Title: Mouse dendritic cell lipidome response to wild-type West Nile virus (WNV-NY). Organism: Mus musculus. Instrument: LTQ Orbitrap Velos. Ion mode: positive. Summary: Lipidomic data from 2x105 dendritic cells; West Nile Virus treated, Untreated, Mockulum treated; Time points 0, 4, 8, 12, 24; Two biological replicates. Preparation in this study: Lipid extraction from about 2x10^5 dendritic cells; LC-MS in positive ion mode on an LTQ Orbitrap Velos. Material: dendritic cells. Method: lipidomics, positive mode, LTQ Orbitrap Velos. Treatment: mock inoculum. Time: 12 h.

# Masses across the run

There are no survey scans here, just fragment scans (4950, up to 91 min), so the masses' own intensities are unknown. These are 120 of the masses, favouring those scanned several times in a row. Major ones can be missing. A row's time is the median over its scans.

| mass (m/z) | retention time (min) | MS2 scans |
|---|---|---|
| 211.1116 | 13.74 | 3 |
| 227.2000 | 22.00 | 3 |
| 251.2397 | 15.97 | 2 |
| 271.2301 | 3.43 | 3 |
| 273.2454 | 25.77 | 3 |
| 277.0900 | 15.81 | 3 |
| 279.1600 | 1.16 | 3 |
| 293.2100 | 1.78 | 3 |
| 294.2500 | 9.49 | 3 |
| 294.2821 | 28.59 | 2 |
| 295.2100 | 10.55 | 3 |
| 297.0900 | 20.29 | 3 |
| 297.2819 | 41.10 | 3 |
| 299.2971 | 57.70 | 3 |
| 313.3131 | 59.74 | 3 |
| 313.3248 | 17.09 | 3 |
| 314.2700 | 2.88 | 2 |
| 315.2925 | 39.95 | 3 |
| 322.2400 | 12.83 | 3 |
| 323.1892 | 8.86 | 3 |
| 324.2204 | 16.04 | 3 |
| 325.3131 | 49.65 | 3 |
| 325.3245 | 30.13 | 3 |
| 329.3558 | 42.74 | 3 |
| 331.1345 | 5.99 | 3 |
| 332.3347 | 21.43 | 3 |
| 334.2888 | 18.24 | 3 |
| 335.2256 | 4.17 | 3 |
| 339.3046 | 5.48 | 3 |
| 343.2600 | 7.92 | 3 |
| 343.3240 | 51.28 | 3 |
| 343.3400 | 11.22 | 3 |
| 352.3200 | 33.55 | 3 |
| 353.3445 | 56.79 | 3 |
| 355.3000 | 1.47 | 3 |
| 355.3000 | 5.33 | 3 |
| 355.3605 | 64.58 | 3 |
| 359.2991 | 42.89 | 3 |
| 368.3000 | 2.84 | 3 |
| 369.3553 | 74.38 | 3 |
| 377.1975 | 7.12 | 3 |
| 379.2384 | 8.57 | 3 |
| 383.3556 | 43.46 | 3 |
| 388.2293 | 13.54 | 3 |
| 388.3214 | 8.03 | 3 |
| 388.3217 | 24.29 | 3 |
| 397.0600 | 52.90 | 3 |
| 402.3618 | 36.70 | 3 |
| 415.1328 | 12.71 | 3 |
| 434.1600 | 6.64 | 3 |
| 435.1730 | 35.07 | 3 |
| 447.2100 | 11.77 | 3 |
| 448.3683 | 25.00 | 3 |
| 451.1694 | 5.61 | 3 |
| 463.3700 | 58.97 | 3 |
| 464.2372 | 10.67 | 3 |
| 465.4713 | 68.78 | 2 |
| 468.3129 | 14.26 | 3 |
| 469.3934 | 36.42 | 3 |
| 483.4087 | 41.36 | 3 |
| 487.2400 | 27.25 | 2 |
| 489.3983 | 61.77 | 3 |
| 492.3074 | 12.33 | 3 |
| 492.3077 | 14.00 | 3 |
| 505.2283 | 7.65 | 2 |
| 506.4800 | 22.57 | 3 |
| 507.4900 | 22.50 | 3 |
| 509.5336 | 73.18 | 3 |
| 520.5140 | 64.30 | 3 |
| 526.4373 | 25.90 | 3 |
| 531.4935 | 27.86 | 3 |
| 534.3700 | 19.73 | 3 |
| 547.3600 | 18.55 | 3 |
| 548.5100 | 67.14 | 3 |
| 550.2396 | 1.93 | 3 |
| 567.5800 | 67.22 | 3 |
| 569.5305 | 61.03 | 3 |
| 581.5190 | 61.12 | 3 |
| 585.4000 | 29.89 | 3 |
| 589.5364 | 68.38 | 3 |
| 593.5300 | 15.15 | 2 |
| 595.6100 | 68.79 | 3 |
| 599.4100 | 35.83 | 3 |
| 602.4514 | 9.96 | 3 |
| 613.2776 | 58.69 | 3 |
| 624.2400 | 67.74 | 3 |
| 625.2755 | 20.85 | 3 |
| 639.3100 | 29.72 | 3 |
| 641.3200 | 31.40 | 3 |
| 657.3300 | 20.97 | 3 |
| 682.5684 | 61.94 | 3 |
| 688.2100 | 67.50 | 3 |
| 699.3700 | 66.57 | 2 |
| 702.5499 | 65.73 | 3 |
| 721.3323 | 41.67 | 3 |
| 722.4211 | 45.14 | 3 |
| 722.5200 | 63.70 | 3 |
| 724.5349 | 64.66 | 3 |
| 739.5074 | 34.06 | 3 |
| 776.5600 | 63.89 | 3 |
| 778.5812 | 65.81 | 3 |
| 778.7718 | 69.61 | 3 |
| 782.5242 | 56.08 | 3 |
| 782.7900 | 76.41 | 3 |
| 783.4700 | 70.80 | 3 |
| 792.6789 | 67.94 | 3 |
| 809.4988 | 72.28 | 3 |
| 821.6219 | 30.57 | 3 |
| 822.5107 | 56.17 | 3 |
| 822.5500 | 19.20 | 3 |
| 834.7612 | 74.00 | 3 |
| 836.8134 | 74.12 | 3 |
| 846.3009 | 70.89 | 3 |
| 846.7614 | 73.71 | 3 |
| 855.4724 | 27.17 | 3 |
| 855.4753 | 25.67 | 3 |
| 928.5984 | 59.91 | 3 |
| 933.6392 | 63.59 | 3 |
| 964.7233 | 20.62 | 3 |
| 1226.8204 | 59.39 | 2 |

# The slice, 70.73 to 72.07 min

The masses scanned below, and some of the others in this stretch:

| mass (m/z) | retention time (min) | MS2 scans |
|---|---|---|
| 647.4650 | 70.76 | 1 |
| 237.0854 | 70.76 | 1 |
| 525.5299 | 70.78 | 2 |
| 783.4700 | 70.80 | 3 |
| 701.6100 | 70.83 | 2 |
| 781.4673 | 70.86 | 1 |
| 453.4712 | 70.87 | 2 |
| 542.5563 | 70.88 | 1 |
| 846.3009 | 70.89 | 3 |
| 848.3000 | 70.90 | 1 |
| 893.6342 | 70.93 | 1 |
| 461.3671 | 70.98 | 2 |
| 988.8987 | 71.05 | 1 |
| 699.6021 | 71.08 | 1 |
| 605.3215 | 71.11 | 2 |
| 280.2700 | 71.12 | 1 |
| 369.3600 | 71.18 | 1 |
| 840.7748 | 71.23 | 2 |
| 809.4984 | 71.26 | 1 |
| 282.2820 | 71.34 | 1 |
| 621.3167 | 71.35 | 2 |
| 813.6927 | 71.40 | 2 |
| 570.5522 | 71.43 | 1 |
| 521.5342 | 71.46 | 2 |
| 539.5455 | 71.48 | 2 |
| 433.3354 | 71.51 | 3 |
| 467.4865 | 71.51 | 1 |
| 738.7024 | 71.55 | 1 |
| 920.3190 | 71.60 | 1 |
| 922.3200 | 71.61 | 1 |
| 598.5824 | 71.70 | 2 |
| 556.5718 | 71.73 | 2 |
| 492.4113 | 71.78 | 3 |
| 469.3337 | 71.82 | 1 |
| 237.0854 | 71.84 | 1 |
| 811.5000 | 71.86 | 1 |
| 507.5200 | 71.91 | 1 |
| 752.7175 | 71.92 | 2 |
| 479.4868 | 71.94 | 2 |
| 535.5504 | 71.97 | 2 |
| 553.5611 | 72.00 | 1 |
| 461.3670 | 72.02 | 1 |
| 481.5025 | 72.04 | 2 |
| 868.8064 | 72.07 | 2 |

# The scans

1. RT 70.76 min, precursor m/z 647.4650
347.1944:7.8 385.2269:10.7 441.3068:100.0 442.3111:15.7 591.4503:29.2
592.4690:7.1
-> Ion formula C42H64O3P+; adduct and structure open. This scan alone may not settle the call.

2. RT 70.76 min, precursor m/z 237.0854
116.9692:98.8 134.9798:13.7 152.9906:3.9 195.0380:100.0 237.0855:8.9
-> Reads as calcium adduct ion (CaC8H21O3S+).

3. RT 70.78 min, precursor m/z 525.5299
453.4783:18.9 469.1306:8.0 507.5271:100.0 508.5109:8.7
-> Tentative composition C34H69O3+. This scan alone may not settle the call.

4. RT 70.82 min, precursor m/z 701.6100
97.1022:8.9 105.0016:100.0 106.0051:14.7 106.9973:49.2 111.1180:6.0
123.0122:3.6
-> Small ions: 111.1180 C8H15+, 97.1022 C7H13+.

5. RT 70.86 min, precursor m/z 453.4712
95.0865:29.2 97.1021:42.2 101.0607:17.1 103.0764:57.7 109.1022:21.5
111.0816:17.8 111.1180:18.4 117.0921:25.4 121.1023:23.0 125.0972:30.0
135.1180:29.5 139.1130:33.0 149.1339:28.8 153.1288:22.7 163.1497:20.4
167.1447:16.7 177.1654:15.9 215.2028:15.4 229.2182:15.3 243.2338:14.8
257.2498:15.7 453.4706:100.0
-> [M+H]+ of C30H60O2; a weak lead is methyl nonacosanoate, CCCCCCCCCCCCCCCCCCCCCCCCCCCCC(=O)OC or something close to it.
Fragment ions: 95.0865: C7H11+ | 97.1021: C7H13+ | 101.0607: C5H9O2+ | 103.0764: C5H11O2+ | 109.1022: C8H13+ | 111.0816: C7H11O+ | 111.1180: C8H15+ | 117.0921: C6H13O2+ | 121.1023: C9H13+ | 125.0972: C8H13O+ | 135.1180: C10H15+ | 139.1130: C9H15O+ | 149.1339: C11H17+ | 153.1288: C10H17O+ | 163.1497: C12H19+ | 167.1447: C11H19O+ | 177.1654: C13H21+ | 215.2028: C13H27O2+ | 229.2182: C14H29O2+ | 243.2338: C15H31O2+ | 257.2498: C16H33O2+ | 453.4706: C30H61O2+ (precursor)
Possible structures for C30H60O2 [M+H]+ (probability): methyl nonacosanoate, CCCCCCCCCCCCCCCCCCCCCCCCCCCCC(=O)OC, p=0.37 | ethyl octacosanoate, CCCCCCCCCCCCCCCCCCCCCCCCCCCC(=O)OCC, p=0.06 | Octyl docosanoate, CCCCCCCCCCCCCCCCCCCCCC(=O)OCCCCCCCC, p=0.04 | none of these, p=0.53

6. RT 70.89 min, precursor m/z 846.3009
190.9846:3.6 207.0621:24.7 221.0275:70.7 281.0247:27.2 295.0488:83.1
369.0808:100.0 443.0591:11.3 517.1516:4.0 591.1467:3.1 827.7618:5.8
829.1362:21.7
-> Reads as siloxane background ion. This scan alone may not settle the call.

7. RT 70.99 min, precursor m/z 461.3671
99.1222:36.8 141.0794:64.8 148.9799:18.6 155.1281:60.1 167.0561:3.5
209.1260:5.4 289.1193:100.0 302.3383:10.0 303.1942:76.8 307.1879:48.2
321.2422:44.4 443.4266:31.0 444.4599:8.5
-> Tentative composition C29H49O4+. This scan alone may not settle the call. Some main peaks are unassigned, so the spectrum may be mixed.

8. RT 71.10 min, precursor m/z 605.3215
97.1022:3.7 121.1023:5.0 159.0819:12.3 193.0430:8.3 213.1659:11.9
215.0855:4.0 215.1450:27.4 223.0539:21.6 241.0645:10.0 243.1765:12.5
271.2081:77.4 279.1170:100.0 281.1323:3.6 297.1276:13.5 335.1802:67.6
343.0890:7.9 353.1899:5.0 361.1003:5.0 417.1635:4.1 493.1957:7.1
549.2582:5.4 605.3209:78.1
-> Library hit: Bis (2,4-di-tert-butylphenyl) pentaerythritol diphosphite; C33H50O6P2; [M+H]+; CC(C)(C)c1ccc(OP2OCC3(CO2)COP(Oc2ccc(C(C)(C)C)cc2C(C)(C)C)OC3)c(C(C)(C)C)c1.
Fragment ions: 159.0819: C11H11O+ | 213.1659: C16H21+ | 215.1450: C15H19O+ | 223.0539: C11H12O3P+ | 243.1765: C17H23O+ | 271.2081: C19H27O+ | 279.1170: C15H20O3P+ | 335.1802: C19H28O3P+ | 605.3209: C33H51O6P2+ (precursor)

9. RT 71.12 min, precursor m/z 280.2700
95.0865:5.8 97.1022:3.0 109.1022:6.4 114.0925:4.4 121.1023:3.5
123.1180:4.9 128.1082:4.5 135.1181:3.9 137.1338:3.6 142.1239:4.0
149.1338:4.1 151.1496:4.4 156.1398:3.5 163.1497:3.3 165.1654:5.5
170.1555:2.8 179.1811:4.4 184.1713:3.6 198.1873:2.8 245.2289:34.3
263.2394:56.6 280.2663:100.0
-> No confident match or formula.

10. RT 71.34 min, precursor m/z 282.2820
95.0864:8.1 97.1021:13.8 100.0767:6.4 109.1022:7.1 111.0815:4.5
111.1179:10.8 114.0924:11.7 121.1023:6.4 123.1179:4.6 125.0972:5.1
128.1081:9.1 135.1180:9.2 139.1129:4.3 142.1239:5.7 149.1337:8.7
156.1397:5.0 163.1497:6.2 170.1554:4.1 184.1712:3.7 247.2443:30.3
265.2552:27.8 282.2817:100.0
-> Tentatively the lipid FA 18:1 amide (C18H35NO, [M+H]+).
Fragment ions: 95.0864: C7H11+ | 97.1021: C7H13+ | 100.0767: C5H10NO+ | 109.1022: C8H13+ | 111.0815: C7H11O+ | 111.1179: C8H15+ | 114.0924: C6H12NO+ | 121.1023: C9H13+ | 123.1179: C9H15+ | 125.0972: C8H13O+ | 128.1081: C7H14NO+ | 135.1180: C10H15+ | 139.1129: C9H15O+ | 142.1239: C8H16NO+ | 149.1337: C11H17+ | 156.1397: C9H18NO+ | 170.1554: C10H20NO+ | 184.1712: C11H22NO+ | 247.2443: C18H31+ | 265.2552: C18H33O+ | 282.2817: C18H36NO+ (precursor)

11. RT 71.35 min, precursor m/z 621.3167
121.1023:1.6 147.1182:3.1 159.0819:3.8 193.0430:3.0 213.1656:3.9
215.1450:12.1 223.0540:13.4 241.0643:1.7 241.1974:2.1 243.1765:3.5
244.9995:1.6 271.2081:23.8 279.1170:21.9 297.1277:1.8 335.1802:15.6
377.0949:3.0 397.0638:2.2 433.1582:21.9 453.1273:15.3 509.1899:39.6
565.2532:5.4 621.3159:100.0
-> C33H51O7P2+; most likely C33H50O7P2 as [M+H]+. No structure assigned. Likely class: Benzene and substituted derivatives.
Fragment ions: 121.1023: C9H13+ | 147.1182: C11H15+ | 159.0819: C11H11O+ | 213.1656: C16H21+ | 215.1450: C15H19O+ | 223.0540: C11H12O3P+ | 241.0643: C11H14O4P+ | 241.1974: C18H25+ | 243.1765: C17H23O+ | 244.9995: C5H11O7P2+ | 271.2081: C19H27O+ | 279.1170: C15H20O3P+ | 297.1277: C15H22O4P+ | 335.1802: C19H28O3P+ | 377.0949: C15H23O7P2+ | 397.0638: C17H19O7P2+ | 433.1582: C19H31O7P2+ | 453.1273: C21H27O7P2+ | 509.1899: C25H35O7P2+ | 565.2532: C29H43O7P2+ | 621.3159: C33H51O7P2+ (precursor)

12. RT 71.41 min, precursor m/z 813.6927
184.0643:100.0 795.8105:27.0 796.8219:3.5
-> C47H94N2O6P+; most likely C47H93N2O6P as [M+H]+. No structure assigned. This scan alone may not settle the call.
Fragment ions: 184.0643: C11H8N2O+•

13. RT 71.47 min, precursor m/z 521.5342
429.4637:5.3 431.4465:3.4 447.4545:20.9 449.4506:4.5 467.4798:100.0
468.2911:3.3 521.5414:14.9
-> Reads as inorganic or metal-containing ion. This scan alone may not settle the call.

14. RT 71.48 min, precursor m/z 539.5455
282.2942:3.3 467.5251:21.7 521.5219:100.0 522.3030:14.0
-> Tentative composition C35H71O3+. Another ion of the same compound would help confirm this. Some main peaks are unassigned, so the spectrum may be mixed.

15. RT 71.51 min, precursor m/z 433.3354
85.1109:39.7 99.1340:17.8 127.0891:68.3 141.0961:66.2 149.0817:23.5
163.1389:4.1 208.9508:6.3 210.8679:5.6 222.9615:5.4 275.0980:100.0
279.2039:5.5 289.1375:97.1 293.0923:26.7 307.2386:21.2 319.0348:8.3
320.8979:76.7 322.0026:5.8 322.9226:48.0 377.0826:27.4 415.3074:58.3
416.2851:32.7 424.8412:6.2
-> Tentative composition C27H45O4+. Some main peaks are unassigned, so the spectrum may be mixed.

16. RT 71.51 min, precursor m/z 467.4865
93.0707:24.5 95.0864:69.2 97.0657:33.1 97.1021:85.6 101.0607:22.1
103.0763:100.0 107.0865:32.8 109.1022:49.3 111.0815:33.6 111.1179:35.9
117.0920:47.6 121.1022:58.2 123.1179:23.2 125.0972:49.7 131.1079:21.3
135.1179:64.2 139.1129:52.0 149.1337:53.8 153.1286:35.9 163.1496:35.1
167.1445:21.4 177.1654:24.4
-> Tentative composition C31H63O2+. Likely class: Fatty Acyls.
Fragment ions: 93.0707: C7H9+ | 95.0864: C7H11+ | 97.0657: C6H9O+ | 97.1021: C7H13+ | 101.0607: C5H9O2+ | 103.0763: C5H11O2+ | 107.0865: C8H11+ | 109.1022: C8H13+ | 111.0815: C7H11O+ | 111.1179: C8H15+ | 117.0920: C6H13O2+ | 121.1022: C9H13+ | 123.1179: C9H15+ | 125.0972: C8H13O+ | 131.1079: C7H15O2+ | 135.1179: C10H15+ | 139.1129: C9H15O+ | 149.1337: C11H17+ | 153.1286: C10H17O+ | 163.1496: C12H19+ | 167.1445: C11H19O+ | 177.1654: C13H21+

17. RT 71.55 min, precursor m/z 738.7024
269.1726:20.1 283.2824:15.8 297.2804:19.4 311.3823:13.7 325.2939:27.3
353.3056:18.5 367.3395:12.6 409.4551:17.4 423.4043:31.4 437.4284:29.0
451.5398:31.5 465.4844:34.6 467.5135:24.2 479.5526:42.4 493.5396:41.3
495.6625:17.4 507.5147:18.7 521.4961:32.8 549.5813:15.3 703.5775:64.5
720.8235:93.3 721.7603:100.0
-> Tentative composition C46H92NO5+. This scan alone may not settle the call.

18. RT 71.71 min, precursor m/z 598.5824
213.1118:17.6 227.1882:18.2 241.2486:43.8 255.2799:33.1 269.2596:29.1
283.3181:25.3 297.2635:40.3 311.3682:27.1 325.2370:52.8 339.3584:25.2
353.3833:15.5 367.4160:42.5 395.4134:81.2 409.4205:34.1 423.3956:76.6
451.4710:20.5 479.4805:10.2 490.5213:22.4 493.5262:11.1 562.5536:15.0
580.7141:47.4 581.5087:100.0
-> Tentative composition C37H76NO4+. This scan alone may not settle the call.

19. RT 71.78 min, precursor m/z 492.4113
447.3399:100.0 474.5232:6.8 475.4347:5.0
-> Candidate ion formulas, none certain: C30H54NO4+ 0.12.

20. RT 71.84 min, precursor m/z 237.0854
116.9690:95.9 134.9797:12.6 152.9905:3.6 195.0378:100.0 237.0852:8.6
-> Reads as calcium adduct ion (CaC8H21O3S+).

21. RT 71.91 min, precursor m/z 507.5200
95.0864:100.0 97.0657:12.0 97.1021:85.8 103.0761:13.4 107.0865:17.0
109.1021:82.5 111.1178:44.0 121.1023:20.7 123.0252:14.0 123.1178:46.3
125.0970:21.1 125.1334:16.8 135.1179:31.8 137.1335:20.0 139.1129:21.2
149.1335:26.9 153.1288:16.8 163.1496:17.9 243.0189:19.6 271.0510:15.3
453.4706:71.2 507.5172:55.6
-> Tentative composition C34H67O2+.
Fragment ions: 95.0864: C7H11+ | 97.0657: C6H9O+ | 97.1021: C7H13+ | 103.0761: C5H11O2+ | 107.0865: C8H11+ | 109.1021: C8H13+ | 111.1178: C8H15+ | 121.1023: C9H13+ | 123.1178: C9H15+ | 125.0970: C8H13O+ | 125.1334: C9H17+ | 135.1179: C10H15+ | 137.1335: C10H17+ | 139.1129: C9H15O+ | 149.1335: C11H17+ | 153.1288: C10H17O+ | 163.1496: C12H19+ | 453.4706: C30H61O2+ | 507.5172: C34H67O2+ (precursor)

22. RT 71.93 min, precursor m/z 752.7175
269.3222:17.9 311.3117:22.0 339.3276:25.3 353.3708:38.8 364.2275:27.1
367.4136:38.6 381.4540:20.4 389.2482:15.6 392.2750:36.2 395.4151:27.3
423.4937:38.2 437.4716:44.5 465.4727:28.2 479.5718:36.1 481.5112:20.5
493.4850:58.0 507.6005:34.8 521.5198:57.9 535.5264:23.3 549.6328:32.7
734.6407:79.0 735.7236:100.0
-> Tentative composition C47H94NO5+. This scan alone may not settle the call.

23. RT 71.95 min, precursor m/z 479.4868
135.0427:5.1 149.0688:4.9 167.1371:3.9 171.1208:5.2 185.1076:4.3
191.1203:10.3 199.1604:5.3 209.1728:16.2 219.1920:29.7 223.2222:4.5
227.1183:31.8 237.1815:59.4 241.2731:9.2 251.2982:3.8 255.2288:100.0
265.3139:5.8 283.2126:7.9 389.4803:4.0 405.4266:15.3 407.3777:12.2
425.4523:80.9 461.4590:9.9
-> Tentative composition C32H63O2+. This scan alone may not settle the call. Some main peaks are unassigned, so the spectrum may be mixed.

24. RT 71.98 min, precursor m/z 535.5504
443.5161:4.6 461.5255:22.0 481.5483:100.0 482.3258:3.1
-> Reads as inorganic or metal-containing ion.

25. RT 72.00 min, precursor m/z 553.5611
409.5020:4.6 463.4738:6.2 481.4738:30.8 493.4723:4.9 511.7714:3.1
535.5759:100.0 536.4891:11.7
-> Tentative composition C36H73O3+. Another ion of the same compound would help confirm this. Some main peaks are unassigned, so the spectrum may be mixed.

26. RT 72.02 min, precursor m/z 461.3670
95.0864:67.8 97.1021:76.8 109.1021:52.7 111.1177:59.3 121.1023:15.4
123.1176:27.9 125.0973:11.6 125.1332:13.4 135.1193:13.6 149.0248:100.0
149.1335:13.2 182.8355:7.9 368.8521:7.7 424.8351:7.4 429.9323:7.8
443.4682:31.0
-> Ion formula C29H49O4+; adduct and structure open.
Fragment ions: 95.0864: C7H11+ | 97.1021: C7H13+ | 109.1021: C8H13+ | 111.1177: C8H15+ | 121.1023: C9H13+ | 123.1176: C9H15+ | 125.0973: C8H13O+ | 125.1332: C9H17+ | 149.0248: C8H5O3+ | 149.1335: C11H17+

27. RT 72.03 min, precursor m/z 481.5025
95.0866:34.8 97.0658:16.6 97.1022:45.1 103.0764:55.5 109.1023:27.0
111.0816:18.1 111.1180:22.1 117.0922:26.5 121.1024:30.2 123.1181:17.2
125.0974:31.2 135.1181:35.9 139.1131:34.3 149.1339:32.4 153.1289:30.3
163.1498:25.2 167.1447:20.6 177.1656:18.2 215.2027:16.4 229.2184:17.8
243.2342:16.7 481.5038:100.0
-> [M+H]+ of C32H64O2; a weak lead is Methyl hentriacontanoate, CCCCCCCCCCCCCCCCCCCCCCCCCCCCCCC(=O)OC or something close to it. Likely class: Fatty Acyls.
Fragment ions: 95.0866: C7H11+ | 97.0658: C6H9O+ | 97.1022: C7H13+ | 103.0764: C5H11O2+ | 109.1023: C8H13+ | 111.0816: C7H11O+ | 111.1180: C8H15+ | 117.0922: C6H13O2+ | 121.1024: C9H13+ | 123.1181: C9H15+ | 125.0974: C8H13O+ | 135.1181: C10H15+ | 139.1131: C9H15O+ | 149.1339: C11H17+ | 153.1289: C10H17O+ | 163.1498: C12H19+ | 167.1447: C11H19O+ | 177.1656: C13H21+ | 215.2027: C13H27O2+ | 229.2184: C14H29O2+ | 243.2342: C15H31O2+ | 481.5038: C32H65O2+ (precursor)
Possible structures for C32H64O2 [M+H]+ (probability): Methyl hentriacontanoate, CCCCCCCCCCCCCCCCCCCCCCCCCCCCCCC(=O)OC, p=0.21 | ethyl triacontanoate, CCCCCCCCCCCCCCCCCCCCCCCCCCCCCC(=O)OCC, p=0.05 | hexyl hexacosanoate, CCCCCCCCCCCCCCCCCCCCCCCCCC(=O)OCCCCCC, p=0.04 | none of these, p=0.70

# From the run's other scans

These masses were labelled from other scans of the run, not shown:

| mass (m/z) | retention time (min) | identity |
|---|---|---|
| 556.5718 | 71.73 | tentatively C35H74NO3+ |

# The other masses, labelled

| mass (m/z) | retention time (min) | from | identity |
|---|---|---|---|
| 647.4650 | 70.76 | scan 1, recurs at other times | probably C42H64O3P+ (perhaps background, or a peak's tail) |
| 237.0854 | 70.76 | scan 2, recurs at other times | probably a calcium adduct ion (perhaps background, or a peak's tail) |
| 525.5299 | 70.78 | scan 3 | tentatively C34H69O3+ |
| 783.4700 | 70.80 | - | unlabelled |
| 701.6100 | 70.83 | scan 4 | unlabelled |
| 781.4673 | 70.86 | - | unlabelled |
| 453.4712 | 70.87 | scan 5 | tentatively methyl nonacosanoate or an isomer, C30H60O2 [M+H]+ |
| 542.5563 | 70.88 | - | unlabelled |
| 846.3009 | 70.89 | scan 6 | probably a siloxane background ion |
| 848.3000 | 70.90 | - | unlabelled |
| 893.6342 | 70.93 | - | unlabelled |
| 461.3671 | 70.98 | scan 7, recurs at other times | tentatively C29H49O4+ (the spectrum may be mixed) (perhaps background, or a peak's tail) |
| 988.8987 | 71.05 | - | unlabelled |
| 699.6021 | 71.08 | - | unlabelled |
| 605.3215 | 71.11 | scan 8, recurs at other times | putatively Bis (2,4-di-tert-butylphenyl) pentaerythritol diphosphite, C33H50O6P2 [M+H]+, usually a lab contaminant (perhaps background, or a peak's tail) |
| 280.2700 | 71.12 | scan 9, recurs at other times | unlabelled (perhaps background, or a peak's tail) |
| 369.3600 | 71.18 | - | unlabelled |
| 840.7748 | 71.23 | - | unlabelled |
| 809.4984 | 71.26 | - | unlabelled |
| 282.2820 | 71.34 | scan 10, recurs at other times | tentatively FA 18:1 amide, C18H35NO [M+H]+, usually a lab contaminant (perhaps background, or a peak's tail) |
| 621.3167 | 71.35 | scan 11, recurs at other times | probably C33H50O7P2 [M+H]+ (perhaps background, or a peak's tail) |
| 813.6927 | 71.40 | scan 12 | probably C47H93N2O6P [M+H]+ |
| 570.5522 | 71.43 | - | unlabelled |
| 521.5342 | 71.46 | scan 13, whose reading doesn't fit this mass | unlabelled |
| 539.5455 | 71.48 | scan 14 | tentatively C35H71O3+ (the spectrum may be mixed) |
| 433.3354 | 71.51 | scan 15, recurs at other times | tentatively C27H45O4+ (the spectrum may be mixed) (perhaps background, or a peak's tail) |
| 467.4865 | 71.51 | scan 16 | tentatively C31H63O2+ |
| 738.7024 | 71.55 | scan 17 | tentatively C46H92NO5+ |
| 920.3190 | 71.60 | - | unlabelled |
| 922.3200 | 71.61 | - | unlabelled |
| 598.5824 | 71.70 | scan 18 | tentatively C37H76NO4+ |
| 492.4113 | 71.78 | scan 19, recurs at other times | unlabelled (perhaps background, or a peak's tail) |
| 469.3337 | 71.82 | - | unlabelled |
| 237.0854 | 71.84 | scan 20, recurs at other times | probably a calcium adduct ion (perhaps background, or a peak's tail) |
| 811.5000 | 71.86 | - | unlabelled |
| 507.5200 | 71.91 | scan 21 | tentatively C34H67O2+ |
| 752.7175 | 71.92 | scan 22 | tentatively C47H94NO5+ |
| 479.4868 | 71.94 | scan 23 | tentatively C32H63O2+ (the spectrum may be mixed) |
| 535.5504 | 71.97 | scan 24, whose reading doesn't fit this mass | unlabelled |
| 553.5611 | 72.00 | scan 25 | tentatively C36H73O3+ (the spectrum may be mixed) |
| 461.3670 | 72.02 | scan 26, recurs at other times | C29H49O4+ (perhaps background, or a peak's tail) |
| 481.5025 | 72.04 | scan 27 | tentatively Methyl hentriacontanoate or an isomer, C32H64O2 [M+H]+ |
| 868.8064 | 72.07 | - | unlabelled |